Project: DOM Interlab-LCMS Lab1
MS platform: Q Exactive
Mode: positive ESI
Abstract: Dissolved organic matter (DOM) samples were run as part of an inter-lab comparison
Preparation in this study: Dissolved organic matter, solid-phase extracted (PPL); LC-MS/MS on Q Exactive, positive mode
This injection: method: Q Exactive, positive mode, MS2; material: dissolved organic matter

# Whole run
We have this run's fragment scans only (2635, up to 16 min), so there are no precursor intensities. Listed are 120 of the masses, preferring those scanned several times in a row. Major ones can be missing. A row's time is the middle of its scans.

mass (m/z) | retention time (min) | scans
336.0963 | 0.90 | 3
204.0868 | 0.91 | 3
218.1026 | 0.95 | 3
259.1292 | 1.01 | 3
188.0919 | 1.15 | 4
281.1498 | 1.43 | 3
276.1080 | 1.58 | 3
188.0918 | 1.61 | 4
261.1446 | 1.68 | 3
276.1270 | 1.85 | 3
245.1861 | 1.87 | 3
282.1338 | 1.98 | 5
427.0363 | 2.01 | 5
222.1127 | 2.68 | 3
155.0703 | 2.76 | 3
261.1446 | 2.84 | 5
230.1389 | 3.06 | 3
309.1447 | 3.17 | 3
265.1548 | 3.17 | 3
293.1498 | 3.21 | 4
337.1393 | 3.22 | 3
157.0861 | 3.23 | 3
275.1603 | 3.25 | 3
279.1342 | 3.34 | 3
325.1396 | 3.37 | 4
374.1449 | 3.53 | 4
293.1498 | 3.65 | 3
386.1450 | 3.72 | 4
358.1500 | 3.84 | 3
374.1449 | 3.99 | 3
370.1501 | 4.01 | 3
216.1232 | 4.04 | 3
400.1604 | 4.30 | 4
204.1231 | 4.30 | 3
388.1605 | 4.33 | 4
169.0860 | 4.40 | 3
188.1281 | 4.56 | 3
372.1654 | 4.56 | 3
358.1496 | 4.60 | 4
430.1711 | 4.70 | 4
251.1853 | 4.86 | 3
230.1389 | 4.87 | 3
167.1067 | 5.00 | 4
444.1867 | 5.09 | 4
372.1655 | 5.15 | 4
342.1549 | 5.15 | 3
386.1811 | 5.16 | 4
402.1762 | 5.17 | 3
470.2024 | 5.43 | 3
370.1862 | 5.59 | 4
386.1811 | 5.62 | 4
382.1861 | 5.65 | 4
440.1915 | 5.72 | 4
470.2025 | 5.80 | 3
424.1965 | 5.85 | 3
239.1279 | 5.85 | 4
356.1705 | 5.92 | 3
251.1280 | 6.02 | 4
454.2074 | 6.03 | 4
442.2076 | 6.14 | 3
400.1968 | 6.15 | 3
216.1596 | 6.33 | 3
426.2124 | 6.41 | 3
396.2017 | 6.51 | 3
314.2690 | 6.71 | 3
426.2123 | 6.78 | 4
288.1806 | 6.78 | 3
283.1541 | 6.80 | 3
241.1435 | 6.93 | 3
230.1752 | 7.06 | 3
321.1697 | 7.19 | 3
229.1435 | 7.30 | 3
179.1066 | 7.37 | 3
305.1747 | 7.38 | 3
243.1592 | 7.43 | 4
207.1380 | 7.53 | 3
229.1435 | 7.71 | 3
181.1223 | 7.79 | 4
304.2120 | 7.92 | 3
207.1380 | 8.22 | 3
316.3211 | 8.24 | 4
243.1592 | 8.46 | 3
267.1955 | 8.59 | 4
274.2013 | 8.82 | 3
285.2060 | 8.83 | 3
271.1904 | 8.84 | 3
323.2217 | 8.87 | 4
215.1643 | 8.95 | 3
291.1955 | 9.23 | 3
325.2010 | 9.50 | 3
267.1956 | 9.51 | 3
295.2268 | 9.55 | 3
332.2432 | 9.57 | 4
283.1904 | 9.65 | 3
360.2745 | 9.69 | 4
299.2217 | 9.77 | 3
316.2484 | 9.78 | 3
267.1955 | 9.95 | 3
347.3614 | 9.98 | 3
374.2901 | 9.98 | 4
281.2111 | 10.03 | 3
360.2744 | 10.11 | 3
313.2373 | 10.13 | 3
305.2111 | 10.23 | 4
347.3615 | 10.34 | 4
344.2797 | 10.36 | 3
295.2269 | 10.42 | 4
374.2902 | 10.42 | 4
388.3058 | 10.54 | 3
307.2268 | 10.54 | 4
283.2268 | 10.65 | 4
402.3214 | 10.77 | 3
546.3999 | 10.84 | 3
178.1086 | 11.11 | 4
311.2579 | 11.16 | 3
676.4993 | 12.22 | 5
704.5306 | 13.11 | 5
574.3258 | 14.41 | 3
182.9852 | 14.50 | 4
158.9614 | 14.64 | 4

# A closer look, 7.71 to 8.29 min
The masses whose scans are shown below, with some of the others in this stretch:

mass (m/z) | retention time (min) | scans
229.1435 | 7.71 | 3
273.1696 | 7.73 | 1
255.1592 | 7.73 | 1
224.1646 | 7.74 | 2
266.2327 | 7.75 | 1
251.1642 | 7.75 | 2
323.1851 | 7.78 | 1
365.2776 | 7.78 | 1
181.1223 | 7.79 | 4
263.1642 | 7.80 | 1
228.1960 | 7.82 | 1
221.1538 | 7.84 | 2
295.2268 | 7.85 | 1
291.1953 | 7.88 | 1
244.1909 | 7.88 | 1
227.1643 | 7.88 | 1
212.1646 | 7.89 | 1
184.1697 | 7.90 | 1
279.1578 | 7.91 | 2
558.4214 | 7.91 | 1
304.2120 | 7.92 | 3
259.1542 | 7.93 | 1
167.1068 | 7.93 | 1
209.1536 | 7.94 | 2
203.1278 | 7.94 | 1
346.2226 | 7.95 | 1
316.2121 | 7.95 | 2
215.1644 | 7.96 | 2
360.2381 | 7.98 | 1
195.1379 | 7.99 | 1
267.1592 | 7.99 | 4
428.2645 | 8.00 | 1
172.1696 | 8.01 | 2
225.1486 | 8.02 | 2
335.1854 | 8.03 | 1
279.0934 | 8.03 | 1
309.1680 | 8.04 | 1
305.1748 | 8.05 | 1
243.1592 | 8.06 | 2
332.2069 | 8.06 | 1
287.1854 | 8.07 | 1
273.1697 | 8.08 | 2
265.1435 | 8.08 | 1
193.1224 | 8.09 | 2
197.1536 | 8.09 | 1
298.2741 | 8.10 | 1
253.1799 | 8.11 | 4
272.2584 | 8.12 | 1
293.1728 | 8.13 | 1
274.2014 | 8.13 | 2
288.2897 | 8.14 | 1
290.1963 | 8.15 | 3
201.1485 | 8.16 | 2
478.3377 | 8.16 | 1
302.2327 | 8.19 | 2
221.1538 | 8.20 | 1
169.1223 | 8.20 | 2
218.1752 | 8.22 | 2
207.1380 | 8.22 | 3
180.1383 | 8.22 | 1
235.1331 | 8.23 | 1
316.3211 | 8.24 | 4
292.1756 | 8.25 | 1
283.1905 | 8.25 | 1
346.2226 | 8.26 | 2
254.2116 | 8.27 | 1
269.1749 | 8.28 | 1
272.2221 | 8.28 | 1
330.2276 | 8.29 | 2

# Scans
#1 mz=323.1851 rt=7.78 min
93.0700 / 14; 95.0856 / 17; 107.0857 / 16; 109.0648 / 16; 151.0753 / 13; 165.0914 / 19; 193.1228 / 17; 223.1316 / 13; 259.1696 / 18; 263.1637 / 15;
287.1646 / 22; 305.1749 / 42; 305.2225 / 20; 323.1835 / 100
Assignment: Mass differences fit H2O to 305.1749, 2 H2O to 287.1646, C2H4O2 to 263.1637, CH2O2 + H2O to 259.1696. Fragments with one fitting formula: 165.0914 C10H13O2+, 109.0648 C7H9O+, 107.0857 C8H11+, 95.0856 C7H11+, 93.0700 C7H9+.

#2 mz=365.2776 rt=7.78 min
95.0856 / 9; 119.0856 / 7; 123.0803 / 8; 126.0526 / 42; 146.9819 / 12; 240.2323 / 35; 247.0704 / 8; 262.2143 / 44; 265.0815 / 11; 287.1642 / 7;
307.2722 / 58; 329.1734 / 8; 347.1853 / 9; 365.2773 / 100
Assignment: Tentatively Lauramidopropyl betaine, CCCCCCCCCCCC(=O)NCCC[N+](C)(C)CC(=O)[O-] or a related isomer (C19H38N2O3, [M+Na]+). This spectrum alone may not be enough to confirm it.
Peaks: m/z 365.2773 C19H38N2NaO3+ (precursor); m/z 307.2722 C17H36N2NaO+ (C2H2O2 lost); m/z 262.2143 C15H29NNaO+; m/z 240.2323 C15H30NO+; m/z 126.0526 C4H9NNaO2+; m/z 123.0803 C8H11O+; m/z 119.0856 C9H11+; m/z 95.0856 C7H11+

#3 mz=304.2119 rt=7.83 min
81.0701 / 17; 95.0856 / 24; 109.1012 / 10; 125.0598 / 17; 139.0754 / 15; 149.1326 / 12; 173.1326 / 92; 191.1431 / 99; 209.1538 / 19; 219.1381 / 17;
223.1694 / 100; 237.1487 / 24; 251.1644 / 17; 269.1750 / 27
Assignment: Likely formula C15H26O5 ([M+NH4]+, ion C15H30NO5+).
Peaks: m/z 269.1750 C15H25O4+ (H2O + NH3 lost); m/z 251.1644 C15H23O3+ (2 H2O + NH3 lost); m/z 237.1487 C14H21O3+; m/z 223.1694 C14H23O2+; m/z 219.1381 C14H19O2+; m/z 209.1538 C13H21O2+; m/z 191.1431 C13H19O+; m/z 173.1326 C13H17+; m/z 149.1326 C11H17+; m/z 139.0754 C8H11O2+; m/z 125.0598 C7H9O2+; m/z 109.1012 C8H13+; m/z 95.0856 C7H11+; m/z 81.0701 C6H9+

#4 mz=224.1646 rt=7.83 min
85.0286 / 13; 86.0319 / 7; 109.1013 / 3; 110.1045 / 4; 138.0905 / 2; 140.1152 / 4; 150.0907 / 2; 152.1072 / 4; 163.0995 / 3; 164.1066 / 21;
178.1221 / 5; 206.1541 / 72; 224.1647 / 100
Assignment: The ion is C13H22NO2+.
Peaks: m/z 224.1647 C13H22NO2+ (precursor); m/z 206.1541 C13H20NO+ (H2O lost); m/z 178.1221 C11H16NO+ (C2H6O lost); m/z 164.1066 C10H14NO+ (C3H8O lost); m/z 152.1072 C9H14NO+ (C4H8O lost); m/z 85.0286 C4H5O2+

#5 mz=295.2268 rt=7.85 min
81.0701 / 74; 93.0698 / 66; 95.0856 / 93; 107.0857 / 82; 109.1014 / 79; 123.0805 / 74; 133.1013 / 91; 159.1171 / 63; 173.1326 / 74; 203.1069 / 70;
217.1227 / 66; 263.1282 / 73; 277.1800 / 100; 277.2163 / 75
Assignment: The ion is C18H31O3+.
Peaks: m/z 277.2163 C18H29O2+ (H2O lost); m/z 159.1171 C12H15+; m/z 133.1013 C10H13+; m/z 123.0805 C8H11O+; m/z 109.1014 C8H13+; m/z 107.0857 C8H11+; m/z 95.0856 C7H11+; m/z 93.0698 C7H9+; m/z 81.0701 C6H9+

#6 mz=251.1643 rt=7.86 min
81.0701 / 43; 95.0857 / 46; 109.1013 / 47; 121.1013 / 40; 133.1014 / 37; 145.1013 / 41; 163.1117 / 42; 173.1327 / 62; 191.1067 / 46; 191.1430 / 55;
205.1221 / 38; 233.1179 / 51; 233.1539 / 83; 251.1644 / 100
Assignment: The ion is C15H23O3+.
Peaks: m/z 251.1644 C15H23O3+ (precursor); m/z 233.1539 C15H21O2+ (H2O lost); m/z 205.1221 C13H17O2+ (C2H6O lost); m/z 191.1430 C13H19O+ (C2H4O2 lost); m/z 191.1067 C12H15O2+ (C3H8O lost); m/z 173.1327 C13H17+ (C2H6O3 lost); m/z 163.1117 C11H15O+ (C4H8O2 lost); m/z 145.1013 C11H13+; m/z 133.1014 C10H13+; m/z 109.1013 C8H13+; m/z 95.0857 C7H11+; m/z 81.0701 C6H9+

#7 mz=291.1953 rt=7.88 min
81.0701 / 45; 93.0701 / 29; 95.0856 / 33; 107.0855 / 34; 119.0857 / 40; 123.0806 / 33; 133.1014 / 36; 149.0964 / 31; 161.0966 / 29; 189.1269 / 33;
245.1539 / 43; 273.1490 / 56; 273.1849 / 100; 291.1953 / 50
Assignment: The ion is C18H27O3+.
Peaks: m/z 291.1953 C18H27O3+ (precursor); m/z 273.1849 C18H25O2+ (H2O lost); m/z 245.1539 C16H21O2+ (C2H6O lost); m/z 189.1269 C13H17O+; m/z 161.0966 C11H13O+; m/z 149.0964 C10H13O+; m/z 133.1014 C10H13+; m/z 123.0806 C8H11O+; m/z 119.0857 C9H11+; m/z 107.0855 C8H11+; m/z 95.0856 C7H11+; m/z 93.0701 C7H9+; m/z 81.0701 C6H9+

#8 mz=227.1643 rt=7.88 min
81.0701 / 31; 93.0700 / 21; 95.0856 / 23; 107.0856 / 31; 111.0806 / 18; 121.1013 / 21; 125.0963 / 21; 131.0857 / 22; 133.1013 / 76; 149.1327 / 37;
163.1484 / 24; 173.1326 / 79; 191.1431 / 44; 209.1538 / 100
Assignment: The ion is C13H23O3+.
Peaks: m/z 209.1538 C13H21O2+ (H2O lost); m/z 191.1431 C13H19O+ (2 H2O lost); m/z 173.1326 C13H17+ (3 H2O lost); m/z 163.1484 C12H19+ (CH2O2 + H2O lost); m/z 149.1327 C11H17+ (C2H6O3 lost); m/z 133.1013 C10H13+; m/z 131.0857 C10H11+; m/z 125.0963 C8H13O+; m/z 111.0806 C7H11O+; m/z 107.0856 C8H11+; m/z 95.0856 C7H11+; m/z 93.0700 C7H9+; m/z 81.0701 C6H9+

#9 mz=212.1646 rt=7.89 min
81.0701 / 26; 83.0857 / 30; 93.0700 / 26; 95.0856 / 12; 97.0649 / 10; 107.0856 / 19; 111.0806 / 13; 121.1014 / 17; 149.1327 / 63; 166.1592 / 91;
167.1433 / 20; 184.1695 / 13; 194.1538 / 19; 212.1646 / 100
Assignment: The ion is C12H22NO2+.
Peaks: m/z 212.1646 C12H22NO2+ (precursor); m/z 194.1538 C12H20NO+ (H2O lost); m/z 184.1695 C11H22NO+ (CO lost); m/z 167.1433 C11H19O+ (CH3NO lost); m/z 166.1592 C11H20N+ (CH2O2 lost); m/z 149.1327 C11H17+ (CH5NO2 lost); m/z 111.0806 C7H11O+; m/z 107.0856 C8H11+; m/z 97.0649 C6H9O+; m/z 95.0856 C7H11+; m/z 93.0700 C7H9+; m/z 83.0857 C6H11+; m/z 81.0701 C6H9+

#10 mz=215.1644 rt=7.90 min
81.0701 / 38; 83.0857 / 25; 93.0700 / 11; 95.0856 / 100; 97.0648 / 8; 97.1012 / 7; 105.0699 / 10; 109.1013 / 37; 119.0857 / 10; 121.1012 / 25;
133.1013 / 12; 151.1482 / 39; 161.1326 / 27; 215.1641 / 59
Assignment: Likely formula C12H22O3 ([M+H]+, ion C12H23O3+).
Peaks: m/z 215.1641 C12H23O3+ (precursor); m/z 161.1326 C12H17+ (3 H2O lost); m/z 151.1482 C11H19+ (CH2O2 + H2O lost); m/z 133.1013 C10H13+; m/z 119.0857 C9H11+; m/z 109.1013 C8H13+; m/z 105.0699 C8H9+; m/z 97.1012 C7H13+; m/z 97.0648 C6H9O+; m/z 95.0856 C7H11+; m/z 93.0700 C7H9+; m/z 83.0857 C6H11+; m/z 81.0701 C6H9+

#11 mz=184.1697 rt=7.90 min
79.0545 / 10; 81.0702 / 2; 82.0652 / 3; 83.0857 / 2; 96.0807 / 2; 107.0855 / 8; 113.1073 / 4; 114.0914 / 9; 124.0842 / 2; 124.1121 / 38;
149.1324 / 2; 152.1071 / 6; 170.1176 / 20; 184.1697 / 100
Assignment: The ion is C11H22NO+.
Peaks: m/z 184.1697 C11H22NO+ (precursor); m/z 149.1324 C11H17+ (H2O + NH3 lost); m/z 124.1121 C8H14N+ (C3H8O lost); m/z 114.0914 C6H12NO+ (C5H10 lost); m/z 107.0855 C8H11+; m/z 96.0807 C6H10N+ (C5H12O lost); m/z 83.0857 C6H11+; m/z 82.0652 C5H8N+; m/z 81.0702 C6H9+; m/z 79.0545 C6H7+

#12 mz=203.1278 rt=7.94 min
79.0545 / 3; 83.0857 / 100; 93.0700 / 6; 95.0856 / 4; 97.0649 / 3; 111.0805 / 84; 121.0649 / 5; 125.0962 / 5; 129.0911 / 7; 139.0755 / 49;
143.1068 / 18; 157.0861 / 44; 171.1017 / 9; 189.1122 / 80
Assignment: Likely formula C10H18O4 ([M+H]+, ion C10H19O4+). Class: Fatty Acyls.
Peaks: m/z 189.1122 C9H17O4+ (CH2 lost); m/z 171.1017 C9H15O3+ (CH4O lost); m/z 157.0861 C8H13O3+ (C2H6O lost); m/z 143.1068 C8H15O2+ (C2H4O2 lost); m/z 139.0755 C8H11O2+; m/z 129.0911 C7H13O2+ (C3H6O2 lost); m/z 125.0962 C8H13O+ (C2H6O3 lost); m/z 121.0649 C8H9O+; m/z 111.0805 C7H11O+ (C3H8O3 lost); m/z 95.0856 C7H11+; m/z 93.0700 C7H9+; m/z 83.0857 C6H11+
Ranked candidates for C10H18O4 [M+H]+: 8-ethoxy-8-oxooctanoic acid, CCOC(=O)CCCCCCC(=O)O 18%; Dimethyl suberate, COC(=O)CCCCCCC(=O)OC 13%; Sebacic acid, O=C(O)CCCCCCCCC(=O)O 9%; COC(=O)CCCCCCCC(=O)O 8%; none of these 52%

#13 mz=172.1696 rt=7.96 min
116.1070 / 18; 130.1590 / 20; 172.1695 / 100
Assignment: Likely formula C10H21NO ([M+H]+, ion C10H22NO+).
Peaks: m/z 172.1695 C10H22NO+ (precursor); m/z 130.1590 C8H20N+ (C2H2O lost); m/z 116.1070 C6H14NO+ (C4H8 lost)
Ranked candidates for C10H21NO [M+H]+: N,N-Dibutylacetamide, CCCCN(CCCC)C(C)=O 39%; none of these 61%

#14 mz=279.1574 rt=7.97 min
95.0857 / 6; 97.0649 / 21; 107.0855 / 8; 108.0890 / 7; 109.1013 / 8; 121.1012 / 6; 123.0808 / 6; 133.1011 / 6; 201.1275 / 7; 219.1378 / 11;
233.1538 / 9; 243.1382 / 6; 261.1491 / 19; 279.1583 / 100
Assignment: Fragments with one fitting formula: 133.1011 C10H13+, 123.0808 C8H11O+, 109.1013 C8H13+, 107.0855 C8H11+, 97.0649 C6H9O+, 95.0857 C7H11+.

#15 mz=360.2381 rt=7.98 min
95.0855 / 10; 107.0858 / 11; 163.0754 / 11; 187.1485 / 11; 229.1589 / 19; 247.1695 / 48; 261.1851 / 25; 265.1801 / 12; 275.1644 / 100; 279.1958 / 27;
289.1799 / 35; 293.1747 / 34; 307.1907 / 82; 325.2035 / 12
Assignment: Likely formula C18H30O6 ([M+NH4]+, ion C18H34NO6+).
Peaks: m/z 307.1907 C18H27O4+ (2 H2O + NH3 lost); m/z 293.1747 C17H25O4+; m/z 289.1799 C18H25O3+; m/z 279.1958 C17H27O3+; m/z 275.1644 C17H23O3+; m/z 265.1801 C16H25O3+; m/z 261.1851 C17H25O2+; m/z 247.1695 C16H23O2+; m/z 229.1589 C16H21O+; m/z 187.1485 C14H19+; m/z 163.0754 C10H11O2+; m/z 107.0858 C8H11+; m/z 95.0855 C7H11+

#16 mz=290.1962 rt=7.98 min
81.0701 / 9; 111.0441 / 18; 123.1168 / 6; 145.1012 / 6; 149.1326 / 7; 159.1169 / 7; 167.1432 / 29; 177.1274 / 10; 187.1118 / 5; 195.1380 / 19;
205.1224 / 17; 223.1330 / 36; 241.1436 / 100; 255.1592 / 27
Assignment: The ion is C14H28NO5+.
Peaks: m/z 255.1592 C14H23O4+ (H2O + NH3 lost); m/z 241.1436 C13H21O4+; m/z 223.1330 C13H19O3+; m/z 205.1224 C13H17O2+; m/z 195.1380 C12H19O2+; m/z 187.1118 C13H15O+; m/z 177.1274 C12H17O+; m/z 167.1432 C11H19O+; m/z 159.1169 C12H15+; m/z 149.1326 C11H17+; m/z 145.1012 C11H13+; m/z 123.1168 C9H15+; m/z 111.0441 C6H7O2+; m/z 81.0701 C6H9+

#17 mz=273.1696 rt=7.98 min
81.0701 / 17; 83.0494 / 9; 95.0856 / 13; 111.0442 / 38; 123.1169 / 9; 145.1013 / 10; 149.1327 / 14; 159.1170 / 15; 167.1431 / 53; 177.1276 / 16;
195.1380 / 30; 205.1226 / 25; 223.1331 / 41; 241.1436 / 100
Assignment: Likely formula C14H24O5 ([M+H]+, ion C14H25O5+).
Peaks: m/z 241.1436 C13H21O4+ (CH4O lost); m/z 223.1331 C13H19O3+; m/z 205.1226 C13H17O2+; m/z 195.1380 C12H19O2+ (C2H6O3 lost); m/z 177.1276 C12H17O+; m/z 167.1431 C11H19O+; m/z 159.1170 C12H15+; m/z 149.1327 C11H17+; m/z 145.1013 C11H13+; m/z 123.1169 C9H15+; m/z 111.0442 C6H7O2+; m/z 95.0856 C7H11+; m/z 83.0494 C5H7O+; m/z 81.0701 C6H9+

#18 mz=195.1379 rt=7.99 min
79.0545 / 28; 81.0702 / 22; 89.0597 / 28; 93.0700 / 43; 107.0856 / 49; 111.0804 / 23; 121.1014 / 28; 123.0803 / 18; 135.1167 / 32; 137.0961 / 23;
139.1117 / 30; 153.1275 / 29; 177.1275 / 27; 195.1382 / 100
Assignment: The ion is C12H19O2+. May be an in-source fragment.
Peaks: m/z 195.1382 C12H19O2+ (precursor); m/z 177.1275 C12H17O+ (H2O lost); m/z 153.1275 C10H17O+ (C2H2O lost); m/z 139.1117 C9H15O+ (C3H4O lost); m/z 137.0961 C9H13O+ (C3H6O lost); m/z 135.1167 C10H15+ (C2H4O2 lost); m/z 123.0803 C8H11O+ (C4H8O lost); m/z 111.0804 C7H11O+ (C5H8O lost); m/z 107.0856 C8H11+ (C4H8O2 lost); m/z 93.0700 C7H9+; m/z 81.0702 C6H9+; m/z 79.0545 C6H7+

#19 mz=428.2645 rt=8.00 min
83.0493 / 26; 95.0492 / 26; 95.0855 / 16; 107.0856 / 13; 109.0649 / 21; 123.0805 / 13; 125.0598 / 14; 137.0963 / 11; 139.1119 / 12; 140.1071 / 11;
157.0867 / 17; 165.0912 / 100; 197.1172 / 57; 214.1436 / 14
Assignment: Likely formula C22H37NO7 ([M+H]+, ion C22H38NO7+).
Peaks: m/z 214.1436 C11H20NO3+; m/z 197.1172 C11H17O3+; m/z 165.0912 C10H13O2+; m/z 157.0867 C8H13O3+; m/z 140.1071 C8H14NO+; m/z 139.1119 C9H15O+; m/z 137.0963 C9H13O+; m/z 125.0598 C7H9O2+; m/z 123.0805 C8H11O+; m/z 109.0649 C7H9O+; m/z 107.0856 C8H11+; m/z 95.0855 C7H11+; m/z 95.0492 C6H7O+; m/z 83.0493 C5H7O+

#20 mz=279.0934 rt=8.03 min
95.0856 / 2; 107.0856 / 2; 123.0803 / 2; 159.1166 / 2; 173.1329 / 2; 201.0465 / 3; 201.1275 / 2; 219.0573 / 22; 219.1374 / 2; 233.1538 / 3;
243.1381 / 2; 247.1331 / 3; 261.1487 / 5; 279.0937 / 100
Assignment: The ion is C18H16OP+.

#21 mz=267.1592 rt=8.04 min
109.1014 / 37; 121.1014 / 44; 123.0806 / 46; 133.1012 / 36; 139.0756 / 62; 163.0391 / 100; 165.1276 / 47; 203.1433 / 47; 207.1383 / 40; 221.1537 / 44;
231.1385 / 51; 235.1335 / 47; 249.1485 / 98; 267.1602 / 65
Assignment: The ion is C15H23O4+.
Peaks: m/z 267.1602 C15H23O4+ (precursor); m/z 249.1485 C15H21O3+ (H2O lost); m/z 235.1335 C14H19O3+ (CH4O lost); m/z 231.1385 C15H19O2+ (2 H2O lost); m/z 221.1537 C14H21O2+ (CH2O2 lost); m/z 207.1383 C13H19O2+ (C2H4O2 lost); m/z 203.1433 C14H19O+ (CH2O2 + H2O lost); m/z 165.1276 C11H17O+; m/z 139.0756 C8H11O2+; m/z 133.1012 C10H13+; m/z 123.0806 C8H11O+; m/z 109.1014 C8H13+

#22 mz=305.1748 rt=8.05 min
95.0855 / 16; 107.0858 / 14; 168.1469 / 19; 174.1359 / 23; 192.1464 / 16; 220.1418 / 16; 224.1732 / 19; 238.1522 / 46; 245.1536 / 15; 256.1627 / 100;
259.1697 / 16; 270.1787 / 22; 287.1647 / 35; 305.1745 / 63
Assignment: Ion formula probably C18H25O4+. Some main peaks are unassigned, so the spectrum may be mixed.

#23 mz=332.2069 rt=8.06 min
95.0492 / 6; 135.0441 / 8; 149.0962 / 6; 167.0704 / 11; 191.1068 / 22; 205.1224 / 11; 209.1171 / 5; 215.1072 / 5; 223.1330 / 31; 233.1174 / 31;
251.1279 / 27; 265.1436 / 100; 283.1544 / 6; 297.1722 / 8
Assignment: Likely formula C16H26O6 ([M+NH4]+, ion C16H30NO6+).
Peaks: m/z 283.1544 C15H23O5+; m/z 265.1436 C15H21O4+; m/z 251.1279 C14H19O4+; m/z 233.1174 C14H17O3+; m/z 223.1330 C13H19O3+; m/z 215.1072 C14H15O2+; m/z 205.1224 C13H17O2+; m/z 167.0704 C9H11O3+; m/z 149.0962 C10H13O+; m/z 135.0441 C8H7O2+; m/z 95.0492 C6H7O+

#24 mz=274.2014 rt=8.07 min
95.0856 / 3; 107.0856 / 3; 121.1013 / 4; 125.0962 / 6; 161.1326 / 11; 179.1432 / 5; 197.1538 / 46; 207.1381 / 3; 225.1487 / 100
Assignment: The ion is C14H28NO4+.
Peaks: m/z 225.1487 C13H21O3+; m/z 197.1538 C12H21O2+ (C2H7NO2 lost); m/z 179.1432 C12H19O+; m/z 161.1326 C12H17+; m/z 125.0962 C8H13O+

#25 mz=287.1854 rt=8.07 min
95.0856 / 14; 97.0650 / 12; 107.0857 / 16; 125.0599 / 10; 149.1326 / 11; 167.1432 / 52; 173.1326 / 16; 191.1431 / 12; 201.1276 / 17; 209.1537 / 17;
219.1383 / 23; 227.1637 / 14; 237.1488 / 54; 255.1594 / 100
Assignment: Likely formula C15H26O5 ([M+H]+, ion C15H27O5+).
Peaks: m/z 255.1594 C14H23O4+ (CH4O lost); m/z 237.1488 C14H21O3+; m/z 227.1637 C13H23O3+ (C2H4O2 lost); m/z 219.1383 C14H19O2+; m/z 209.1537 C13H21O2+ (C2H6O3 lost); m/z 201.1276 C14H17O+; m/z 191.1431 C13H19O+; m/z 173.1326 C13H17+; m/z 167.1432 C11H19O+; m/z 149.1326 C11H17+; m/z 125.0599 C7H9O2+; m/z 107.0857 C8H11+; m/z 97.0650 C6H9O+; m/z 95.0856 C7H11+

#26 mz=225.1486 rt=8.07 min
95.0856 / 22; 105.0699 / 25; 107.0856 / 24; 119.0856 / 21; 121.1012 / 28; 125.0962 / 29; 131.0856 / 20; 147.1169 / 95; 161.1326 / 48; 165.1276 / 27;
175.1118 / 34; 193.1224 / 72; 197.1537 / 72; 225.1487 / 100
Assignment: The ion is C13H21O3+.
Peaks: m/z 225.1487 C13H21O3+ (precursor); m/z 197.1537 C12H21O2+ (CO lost); m/z 193.1224 C12H17O2+ (CH4O lost); m/z 175.1118 C12H15O+; m/z 165.1276 C11H17O+ (C2H4O2 lost); m/z 161.1326 C12H17+ (CH2O2 + H2O lost); m/z 147.1169 C11H15+ (C2H6O3 lost); m/z 131.0856 C10H11+; m/z 125.0962 C8H13O+; m/z 119.0856 C9H11+; m/z 107.0856 C8H11+; m/z 105.0699 C8H9+; m/z 95.0856 C7H11+

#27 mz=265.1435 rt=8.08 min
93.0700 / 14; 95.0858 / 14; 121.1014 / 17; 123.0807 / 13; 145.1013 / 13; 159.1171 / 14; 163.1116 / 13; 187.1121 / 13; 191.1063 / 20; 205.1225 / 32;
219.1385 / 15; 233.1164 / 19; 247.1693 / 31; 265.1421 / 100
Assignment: The ion is C15H21O4+.
Peaks: m/z 265.1421 C15H21O4+ (precursor); m/z 233.1164 C14H17O3+ (CH4O lost); m/z 219.1385 C14H19O2+ (CH2O2 lost); m/z 205.1225 C13H17O2+ (C2H4O2 lost); m/z 191.1063 C12H15O2+ (C3H6O2 lost); m/z 187.1121 C13H15O+ (C2H6O3 lost); m/z 163.1116 C11H15O+; m/z 159.1171 C12H15+; m/z 145.1013 C11H13+; m/z 123.0807 C8H11O+; m/z 95.0858 C7H11+; m/z 93.0700 C7H9+

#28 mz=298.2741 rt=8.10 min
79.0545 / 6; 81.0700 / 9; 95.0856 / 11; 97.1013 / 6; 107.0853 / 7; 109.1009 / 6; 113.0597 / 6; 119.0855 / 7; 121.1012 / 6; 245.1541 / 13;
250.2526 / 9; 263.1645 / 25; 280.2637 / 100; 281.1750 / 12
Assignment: Likely formula C18H35NO2 ([M+H]+, ion C18H36NO2+).
Peaks: m/z 280.2637 C18H34NO+ (H2O lost); m/z 250.2526 C17H32N+ (CH4O2 lost); m/z 119.0855 C9H11+; m/z 113.0597 C6H9O2+; m/z 109.1009 C8H13+; m/z 107.0853 C8H11+; m/z 97.1013 C7H13+; m/z 95.0856 C7H11+; m/z 81.0700 C6H9+; m/z 79.0545 C6H7+

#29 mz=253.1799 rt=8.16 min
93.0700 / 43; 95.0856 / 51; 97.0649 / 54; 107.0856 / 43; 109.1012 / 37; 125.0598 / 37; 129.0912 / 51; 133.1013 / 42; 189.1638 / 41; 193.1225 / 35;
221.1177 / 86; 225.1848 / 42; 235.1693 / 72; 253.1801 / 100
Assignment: The ion is C15H25O3+.
Peaks: m/z 253.1801 C15H25O3+ (precursor); m/z 235.1693 C15H23O2+ (H2O lost); m/z 225.1848 C14H25O2+ (CO lost); m/z 193.1225 C12H17O2+ (C3H8O lost); m/z 189.1638 C14H21+ (CH2O2 + H2O lost); m/z 133.1013 C10H13+; m/z 129.0912 C7H13O2+; m/z 125.0598 C7H9O2+; m/z 109.1012 C8H13+; m/z 107.0856 C8H11+; m/z 97.0649 C6H9O+; m/z 95.0856 C7H11+; m/z 93.0700 C7H9+

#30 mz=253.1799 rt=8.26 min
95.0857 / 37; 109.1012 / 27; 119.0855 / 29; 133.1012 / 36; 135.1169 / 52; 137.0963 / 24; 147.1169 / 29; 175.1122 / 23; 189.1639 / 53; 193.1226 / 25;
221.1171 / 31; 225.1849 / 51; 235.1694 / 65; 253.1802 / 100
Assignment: The ion is C15H25O3+.
Peaks: m/z 253.1802 C15H25O3+ (precursor); m/z 235.1694 C15H23O2+ (H2O lost); m/z 225.1849 C14H25O2+ (CO lost); m/z 193.1226 C12H17O2+ (C3H8O lost); m/z 189.1639 C14H21+ (CH2O2 + H2O lost); m/z 175.1122 C12H15O+; m/z 147.1169 C11H15+; m/z 137.0963 C9H13O+; m/z 135.1169 C10H15+; m/z 133.1012 C10H13+; m/z 119.0855 C9H11+; m/z 109.1012 C8H13+; m/z 95.0857 C7H11+

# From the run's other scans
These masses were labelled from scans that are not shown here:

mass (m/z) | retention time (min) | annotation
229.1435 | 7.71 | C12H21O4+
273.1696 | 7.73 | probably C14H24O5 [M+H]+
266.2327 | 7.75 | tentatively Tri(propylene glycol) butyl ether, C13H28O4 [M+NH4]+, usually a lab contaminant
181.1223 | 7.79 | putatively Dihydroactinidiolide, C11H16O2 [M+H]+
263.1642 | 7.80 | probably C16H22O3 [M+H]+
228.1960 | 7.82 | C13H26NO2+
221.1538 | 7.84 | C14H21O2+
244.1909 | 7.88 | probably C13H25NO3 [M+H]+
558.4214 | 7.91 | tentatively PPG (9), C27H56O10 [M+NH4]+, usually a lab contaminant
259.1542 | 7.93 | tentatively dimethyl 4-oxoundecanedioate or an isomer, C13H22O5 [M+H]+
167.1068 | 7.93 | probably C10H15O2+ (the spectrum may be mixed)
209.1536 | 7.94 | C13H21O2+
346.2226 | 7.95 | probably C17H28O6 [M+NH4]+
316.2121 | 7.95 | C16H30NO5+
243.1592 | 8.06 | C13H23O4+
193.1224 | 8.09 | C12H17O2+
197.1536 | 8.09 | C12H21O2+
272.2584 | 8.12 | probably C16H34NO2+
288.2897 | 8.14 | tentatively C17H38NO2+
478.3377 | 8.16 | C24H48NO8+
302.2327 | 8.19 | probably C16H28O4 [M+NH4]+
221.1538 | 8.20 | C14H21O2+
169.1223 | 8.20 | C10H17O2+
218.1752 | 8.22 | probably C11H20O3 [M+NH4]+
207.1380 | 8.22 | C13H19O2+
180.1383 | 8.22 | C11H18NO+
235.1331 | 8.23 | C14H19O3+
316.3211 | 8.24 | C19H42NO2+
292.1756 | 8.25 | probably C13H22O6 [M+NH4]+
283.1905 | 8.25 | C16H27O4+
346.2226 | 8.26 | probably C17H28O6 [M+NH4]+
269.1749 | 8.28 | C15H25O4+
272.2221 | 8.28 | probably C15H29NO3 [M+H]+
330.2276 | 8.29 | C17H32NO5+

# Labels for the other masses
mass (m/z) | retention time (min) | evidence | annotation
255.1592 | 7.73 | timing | probably [M+H-H2O]+ of the molecule that gives 273.1696 (C14H24O5)
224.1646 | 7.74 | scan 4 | C13H22NO2+
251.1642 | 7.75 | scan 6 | C15H23O3+
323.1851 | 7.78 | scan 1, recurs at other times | unknown (perhaps background, or a peak's tail)
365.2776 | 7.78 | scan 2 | tentatively Lauramidopropyl betaine or an isomer, C19H38N2O3 [M+Na]+, usually a lab contaminant
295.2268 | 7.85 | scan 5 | C18H31O3+
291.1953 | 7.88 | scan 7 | C18H27O3+
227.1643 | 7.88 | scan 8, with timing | probably [M+H-NH3]+ of the molecule that gives 244.1909 (C13H25NO3)
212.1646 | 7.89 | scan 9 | C12H22NO2+
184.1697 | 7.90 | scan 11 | C11H22NO+
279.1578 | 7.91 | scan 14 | unknown
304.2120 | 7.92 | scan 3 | probably C15H26O5 [M+NH4]+
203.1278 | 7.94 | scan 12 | probably C10H18O4 [M+H]+
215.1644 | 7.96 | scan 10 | probably C12H22O3 [M+H]+
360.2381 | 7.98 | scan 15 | probably C18H30O6 [M+NH4]+
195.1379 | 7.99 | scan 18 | C12H19O2+
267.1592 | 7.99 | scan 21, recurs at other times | C15H23O4+ (perhaps background, or a peak's tail)
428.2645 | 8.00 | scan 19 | probably C22H37NO7 [M+H]+
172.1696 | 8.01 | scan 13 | probably C10H21NO [M+H]+
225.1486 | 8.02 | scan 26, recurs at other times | C13H21O3+ (perhaps background, or a peak's tail)
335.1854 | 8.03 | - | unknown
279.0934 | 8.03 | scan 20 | probably C18H16OP+
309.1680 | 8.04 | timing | probably [M+Na]+ of the molecule that gives 287.1854 (C15H26O5)
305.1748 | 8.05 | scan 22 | tentatively C18H25O4+ (the spectrum may be mixed)
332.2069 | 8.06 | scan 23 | probably C16H26O6 [M+NH4]+
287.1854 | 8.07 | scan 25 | probably C15H26O5 [M+H]+
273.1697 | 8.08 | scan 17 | probably C14H24O5 [M+H]+
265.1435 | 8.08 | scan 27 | C15H21O4+
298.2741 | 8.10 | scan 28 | probably C18H35NO2 [M+H]+
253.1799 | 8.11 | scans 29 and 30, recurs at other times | C15H25O3+ (perhaps background, or a peak's tail)
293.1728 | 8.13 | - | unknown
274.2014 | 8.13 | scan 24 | C14H28NO4+
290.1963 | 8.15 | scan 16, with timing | probably [M+NH4]+ of the molecule that gives 273.1697 (C14H24O5)
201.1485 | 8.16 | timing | probably [M+H]+ of the molecule that gives 218.1752 (C11H20O3)
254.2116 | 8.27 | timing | probably [M+H-H2O]+ of the molecule that gives 272.2221 (C15H29NO3)

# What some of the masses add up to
- At 7.73 min, 2 masses probably come from one molecule, C14H24O5: 273.1696 [M+H]+ and 255.1592 [M+H-H2O]+.
- At 7.88 min, 2 masses probably come from one molecule, C13H25NO3: 244.1909 [M+H]+ and 227.1643 [M+H-NH3]+.
- At 8.07 min, 2 masses probably come from one molecule, C15H26O5: 287.1854 [M+H]+ and 309.1680 [M+Na]+.
- At 8.08 min, 2 masses probably come from one molecule, C14H24O5: 273.1697 [M+H]+ and 290.1963 [M+NH4]+.
- At 8.22 min, 2 masses probably come from one molecule, C11H20O3: 218.1752 [M+NH4]+ and 201.1485 [M+H]+.
- At 8.28 min, 2 masses probably come from one molecule, C15H29NO3: 272.2221 [M+H]+ and 254.2116 [M+H-H2O]+.